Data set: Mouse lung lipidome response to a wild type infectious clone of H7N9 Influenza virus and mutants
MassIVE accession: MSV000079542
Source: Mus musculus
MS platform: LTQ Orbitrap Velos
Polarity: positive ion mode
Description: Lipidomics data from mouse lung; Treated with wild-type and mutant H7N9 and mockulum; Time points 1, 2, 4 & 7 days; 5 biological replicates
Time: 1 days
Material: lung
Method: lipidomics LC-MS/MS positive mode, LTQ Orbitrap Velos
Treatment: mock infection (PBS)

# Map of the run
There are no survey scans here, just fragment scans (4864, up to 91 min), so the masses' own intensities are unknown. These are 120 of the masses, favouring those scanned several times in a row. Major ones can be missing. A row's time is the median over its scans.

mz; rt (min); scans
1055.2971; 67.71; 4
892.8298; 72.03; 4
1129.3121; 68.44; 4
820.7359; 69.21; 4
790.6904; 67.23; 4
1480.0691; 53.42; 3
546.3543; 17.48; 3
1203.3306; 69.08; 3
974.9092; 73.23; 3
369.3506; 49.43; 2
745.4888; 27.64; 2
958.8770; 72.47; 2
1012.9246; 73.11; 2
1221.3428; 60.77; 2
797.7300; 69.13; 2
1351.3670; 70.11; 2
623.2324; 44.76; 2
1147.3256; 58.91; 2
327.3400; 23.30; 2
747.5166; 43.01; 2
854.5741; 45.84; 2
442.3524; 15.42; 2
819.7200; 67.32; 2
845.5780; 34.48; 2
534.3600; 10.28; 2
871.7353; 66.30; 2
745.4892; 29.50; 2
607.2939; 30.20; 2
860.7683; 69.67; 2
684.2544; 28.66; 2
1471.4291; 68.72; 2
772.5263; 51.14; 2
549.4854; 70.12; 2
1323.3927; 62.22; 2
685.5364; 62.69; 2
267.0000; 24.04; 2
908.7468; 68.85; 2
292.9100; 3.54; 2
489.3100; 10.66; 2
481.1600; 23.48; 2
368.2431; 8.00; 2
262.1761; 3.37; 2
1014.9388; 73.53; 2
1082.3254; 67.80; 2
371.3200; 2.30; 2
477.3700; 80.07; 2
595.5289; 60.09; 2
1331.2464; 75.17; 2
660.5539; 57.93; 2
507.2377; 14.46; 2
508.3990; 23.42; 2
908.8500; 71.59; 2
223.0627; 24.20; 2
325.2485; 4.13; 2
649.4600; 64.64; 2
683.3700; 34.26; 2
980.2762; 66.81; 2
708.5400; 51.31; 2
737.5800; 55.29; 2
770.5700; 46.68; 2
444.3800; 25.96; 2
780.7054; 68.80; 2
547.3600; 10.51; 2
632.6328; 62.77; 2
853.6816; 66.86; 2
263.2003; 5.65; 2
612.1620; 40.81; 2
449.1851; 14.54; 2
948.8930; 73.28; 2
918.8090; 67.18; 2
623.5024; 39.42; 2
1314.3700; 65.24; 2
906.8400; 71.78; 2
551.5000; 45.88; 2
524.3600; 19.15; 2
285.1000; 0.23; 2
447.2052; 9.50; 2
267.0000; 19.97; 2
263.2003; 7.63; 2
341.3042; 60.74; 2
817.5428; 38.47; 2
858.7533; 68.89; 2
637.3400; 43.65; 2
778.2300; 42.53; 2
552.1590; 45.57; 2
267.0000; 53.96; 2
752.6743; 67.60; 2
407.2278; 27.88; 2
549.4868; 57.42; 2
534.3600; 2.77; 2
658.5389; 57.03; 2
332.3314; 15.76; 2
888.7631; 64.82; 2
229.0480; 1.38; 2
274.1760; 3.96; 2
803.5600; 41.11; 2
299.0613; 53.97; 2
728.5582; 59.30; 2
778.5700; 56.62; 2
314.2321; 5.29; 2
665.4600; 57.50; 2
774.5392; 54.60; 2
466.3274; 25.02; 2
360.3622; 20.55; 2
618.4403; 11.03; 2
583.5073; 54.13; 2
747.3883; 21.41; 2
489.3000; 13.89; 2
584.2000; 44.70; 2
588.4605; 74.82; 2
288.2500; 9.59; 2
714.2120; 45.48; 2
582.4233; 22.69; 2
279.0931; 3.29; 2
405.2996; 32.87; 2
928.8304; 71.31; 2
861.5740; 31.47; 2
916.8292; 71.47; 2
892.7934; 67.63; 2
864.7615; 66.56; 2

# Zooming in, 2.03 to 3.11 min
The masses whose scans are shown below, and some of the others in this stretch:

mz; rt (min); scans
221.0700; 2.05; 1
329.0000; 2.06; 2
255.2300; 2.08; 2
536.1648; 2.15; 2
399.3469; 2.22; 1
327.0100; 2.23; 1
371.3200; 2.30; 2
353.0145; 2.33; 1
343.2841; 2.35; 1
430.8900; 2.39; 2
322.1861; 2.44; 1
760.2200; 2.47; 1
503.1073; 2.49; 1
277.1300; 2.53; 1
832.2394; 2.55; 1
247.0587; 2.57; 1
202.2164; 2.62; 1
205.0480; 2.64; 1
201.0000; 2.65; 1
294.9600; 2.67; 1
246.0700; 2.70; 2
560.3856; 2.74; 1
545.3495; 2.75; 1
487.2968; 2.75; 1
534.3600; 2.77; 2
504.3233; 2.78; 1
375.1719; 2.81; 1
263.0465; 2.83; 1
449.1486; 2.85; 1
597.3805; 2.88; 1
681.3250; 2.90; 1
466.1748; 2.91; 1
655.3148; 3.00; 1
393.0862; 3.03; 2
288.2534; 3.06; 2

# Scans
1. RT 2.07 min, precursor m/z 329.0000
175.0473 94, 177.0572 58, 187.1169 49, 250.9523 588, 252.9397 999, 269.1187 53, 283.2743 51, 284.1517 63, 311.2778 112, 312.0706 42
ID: Likely formula C10H14N2O4S2 ([M+K]+, ion C10H14KN2O4S2+). This scan alone may not settle the call.
Fragment ions: 252.9397 C8H6KO3S2+ (loss of C2H8N2O); 250.9523 C7H4KN2O4S+; 177.0572 C7H13O3S+ (loss of C3HKN2OS)

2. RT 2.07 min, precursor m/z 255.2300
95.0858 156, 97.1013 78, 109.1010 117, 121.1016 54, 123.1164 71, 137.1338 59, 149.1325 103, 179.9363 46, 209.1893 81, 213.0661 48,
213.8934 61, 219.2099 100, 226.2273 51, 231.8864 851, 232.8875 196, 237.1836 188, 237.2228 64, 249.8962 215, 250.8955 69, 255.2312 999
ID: Neutral losses: 2 H2O to 219.2099. By mass alone: 123.1164 C9H15+, 109.1010 C8H13+, 97.1013 C7H13+. Formula: undetermined. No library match.

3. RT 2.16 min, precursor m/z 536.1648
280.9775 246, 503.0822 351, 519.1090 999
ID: Likely siloxane background ion. This scan alone may not settle the call.

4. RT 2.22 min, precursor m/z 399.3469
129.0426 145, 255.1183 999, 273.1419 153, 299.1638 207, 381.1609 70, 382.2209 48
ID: Best ion formula, uncertain: C24H47O4+. This scan alone may not settle the call. Much of the strong signal is not assigned to this ion.

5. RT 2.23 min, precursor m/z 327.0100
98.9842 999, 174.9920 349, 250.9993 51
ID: Best ion formula, uncertain: C9H19Cl3O4P+.
Ranked candidates for C9H18Cl3O4P [M+H]+: Tris(2-chloropropyl) phosphate, CC(Cl)COP(=O)(OCC(C)Cl)OCC(C)Cl 0.39; Tris(1-chloro-2-propyl)phosphate, CC(CCl)OP(=O)(OC(C)CCl)OC(C)CCl 0.17; bis(1-chloropropan-2-yl) 2-chloropropyl phosphate, CC(Cl)COP(=O)(OC(C)CCl)OC(C)CCl 0.06; 1-chloropropan-2-yl bis(2-chloropropyl) phosphate, CC(Cl)COP(=O)(OCC(C)Cl)OC(C)CCl 0.04; Tris(3-chloropropyl) phosphate, O=P(OCCCCl)(OCCCCl)OCCCCl 0.04; not listed 0.30

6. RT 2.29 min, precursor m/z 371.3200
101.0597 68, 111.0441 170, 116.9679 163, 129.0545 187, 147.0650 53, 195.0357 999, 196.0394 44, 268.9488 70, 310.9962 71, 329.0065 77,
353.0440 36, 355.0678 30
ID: By mass alone: 129.0545 C6H9O3+, 111.0441 C6H7O2+, 101.0597 C5H9O2+. Formula: undetermined. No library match.

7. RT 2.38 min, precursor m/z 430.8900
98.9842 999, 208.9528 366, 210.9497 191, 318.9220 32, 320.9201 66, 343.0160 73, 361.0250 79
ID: Likely inorganic or metal-containing ion.

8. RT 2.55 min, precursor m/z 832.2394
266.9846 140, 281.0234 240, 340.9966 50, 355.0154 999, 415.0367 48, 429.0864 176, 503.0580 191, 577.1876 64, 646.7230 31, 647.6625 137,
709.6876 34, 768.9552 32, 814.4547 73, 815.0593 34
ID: Likely siloxane background ion. This scan alone may not settle the call.

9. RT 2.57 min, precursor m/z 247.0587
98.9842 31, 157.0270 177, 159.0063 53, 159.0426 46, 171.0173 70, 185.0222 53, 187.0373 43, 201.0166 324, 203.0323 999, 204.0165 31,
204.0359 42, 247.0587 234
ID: Neutral losses: C2H6O to 201.0166. Formula candidates: C7H12N4O4P+ 0.58. If right, neutral C7H11N4O4P, [M+H]+. Assuming C7H12N4O4P+: assigned ions: 203.0323 C5H8N4O3P+, 201.0166 C5H6N4O3P+. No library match.

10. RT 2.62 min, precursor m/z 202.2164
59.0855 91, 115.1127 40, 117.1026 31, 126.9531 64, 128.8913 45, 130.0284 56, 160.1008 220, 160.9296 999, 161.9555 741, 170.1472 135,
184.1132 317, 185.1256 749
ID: Best ion formula, uncertain: C12H28NO+. Much of the strong signal is not assigned to this ion.

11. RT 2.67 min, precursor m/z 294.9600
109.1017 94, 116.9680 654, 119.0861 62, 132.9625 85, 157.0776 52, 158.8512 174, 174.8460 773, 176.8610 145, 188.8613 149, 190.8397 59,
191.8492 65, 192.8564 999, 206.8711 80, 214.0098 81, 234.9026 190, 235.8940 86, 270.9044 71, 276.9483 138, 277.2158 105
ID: Likely inorganic or metal-containing ion.

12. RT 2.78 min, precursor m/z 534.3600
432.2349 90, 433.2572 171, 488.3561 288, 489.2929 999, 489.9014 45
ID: Neutral losses: CH2O2 to 488.3561. Formula candidates: C31H52NO4S+ 0.25. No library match.

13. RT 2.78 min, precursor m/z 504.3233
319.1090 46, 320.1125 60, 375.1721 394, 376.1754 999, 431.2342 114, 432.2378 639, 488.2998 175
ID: Best ion formula, uncertain: C29H47NO4P+. This ion alone may not settle the call. Much of the strong signal is not assigned to this ion.

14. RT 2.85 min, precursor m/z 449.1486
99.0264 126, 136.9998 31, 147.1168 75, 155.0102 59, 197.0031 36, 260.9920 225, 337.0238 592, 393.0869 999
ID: Best ion formula, uncertain: C19H31O8P2+.
Ranked candidates for C19H30O8P2 [M+H]+: CC(C)(C)c1ccc(OP2(=O)OCC3(COP(=O)(O)OC3)CO2)c(C(C)(C)C)c1 0.51; not listed 0.49
Fragment ions: 393.0869 C15H23O8P2+ (loss of C4H8); 337.0238 C11H15O8P2+ (loss of C8H16); 260.9920 C5H11O8P2+ (loss of C14H20); 155.0102 C3H8O5P+; 147.1168 C11H15+

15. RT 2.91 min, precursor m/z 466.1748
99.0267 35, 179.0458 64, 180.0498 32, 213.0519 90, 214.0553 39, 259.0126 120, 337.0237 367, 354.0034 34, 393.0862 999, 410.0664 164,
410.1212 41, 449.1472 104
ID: Best ion formula, uncertain: C19H34NO8P2+. This ion alone may not settle the call.
Fragment ions: 449.1472 C19H31O8P2+ (loss of NH3); 393.0862 C15H23O8P2+ (loss of C4H11N); 337.0237 C11H15O8P2+ (loss of C8H19N); 259.0126 C6H13O7P2+; 179.0458 C6H12O4P+

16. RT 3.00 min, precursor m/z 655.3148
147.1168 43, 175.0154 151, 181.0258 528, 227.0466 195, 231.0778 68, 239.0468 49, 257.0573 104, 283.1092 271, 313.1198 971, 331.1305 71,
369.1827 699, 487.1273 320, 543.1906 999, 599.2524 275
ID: Neutral losses: C4H8 to 599.2524. Formula candidates: C40H44N2NaO5+ 0.13. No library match.

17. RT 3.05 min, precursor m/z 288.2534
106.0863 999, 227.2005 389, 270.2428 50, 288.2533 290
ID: Likely Lauryl diethanolamide, CCCCCCCCCCCC(=O)N(CCO)CCO or a close isomer (C16H33NO3, [M+H]+).
Ranked candidates for C16H33NO3 [M+H]+: Lauryl diethanolamide, CCCCCCCCCCCC(=O)N(CCO)CCO 0.43; not listed 0.57
Fragment ions: 288.2533 C16H34NO3+ (precursor); 270.2428 C16H32NO2+ (loss of H2O); 227.2005 C14H27O2+ (loss of C2H7NO); 106.0863 C4H12NO2+ (loss of C12H22O)

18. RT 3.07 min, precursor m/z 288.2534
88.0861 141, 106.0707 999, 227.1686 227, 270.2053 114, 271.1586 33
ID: Best ion formula, uncertain: C16H34NO3+. Much of the strong signal is not assigned to this ion.

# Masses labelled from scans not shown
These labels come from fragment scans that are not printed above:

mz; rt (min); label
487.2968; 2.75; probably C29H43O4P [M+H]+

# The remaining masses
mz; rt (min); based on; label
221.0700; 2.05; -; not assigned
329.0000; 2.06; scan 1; probably C10H14N2O4S2 [M+K]+
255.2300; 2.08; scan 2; not assigned
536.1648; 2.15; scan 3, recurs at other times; probably a siloxane background ion (perhaps background, or a peak's tail)
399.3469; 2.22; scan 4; tentatively C24H47O4+ (the spectrum may be mixed)
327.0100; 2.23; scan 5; tentatively C9H19Cl3O4P+
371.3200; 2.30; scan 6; not assigned
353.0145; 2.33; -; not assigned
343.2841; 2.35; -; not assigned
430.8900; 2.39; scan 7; probably an inorganic or metal-containing ion
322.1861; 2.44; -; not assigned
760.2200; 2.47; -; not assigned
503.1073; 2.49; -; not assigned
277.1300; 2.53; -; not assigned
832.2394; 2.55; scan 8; probably a siloxane background ion
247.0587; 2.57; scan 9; not assigned
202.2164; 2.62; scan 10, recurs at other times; tentatively C12H28NO+ (the spectrum may be mixed) (perhaps background, or a peak's tail)
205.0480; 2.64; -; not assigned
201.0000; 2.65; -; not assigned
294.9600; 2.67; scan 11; probably an inorganic or metal-containing ion
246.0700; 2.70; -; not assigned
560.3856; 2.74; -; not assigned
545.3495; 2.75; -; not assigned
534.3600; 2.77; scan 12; not assigned
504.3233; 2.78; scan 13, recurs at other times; tentatively C29H47NO4P+ (the spectrum may be mixed) (perhaps background, or a peak's tail)
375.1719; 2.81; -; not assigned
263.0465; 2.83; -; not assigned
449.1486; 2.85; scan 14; tentatively C19H31O8P2+
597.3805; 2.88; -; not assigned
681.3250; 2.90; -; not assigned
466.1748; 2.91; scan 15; tentatively C19H34NO8P2+
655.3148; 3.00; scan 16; not assigned
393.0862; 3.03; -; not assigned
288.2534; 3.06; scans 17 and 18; likely Lauryl diethanolamide or an isomer, C16H33NO3 [M+H]+, usually a lab contaminant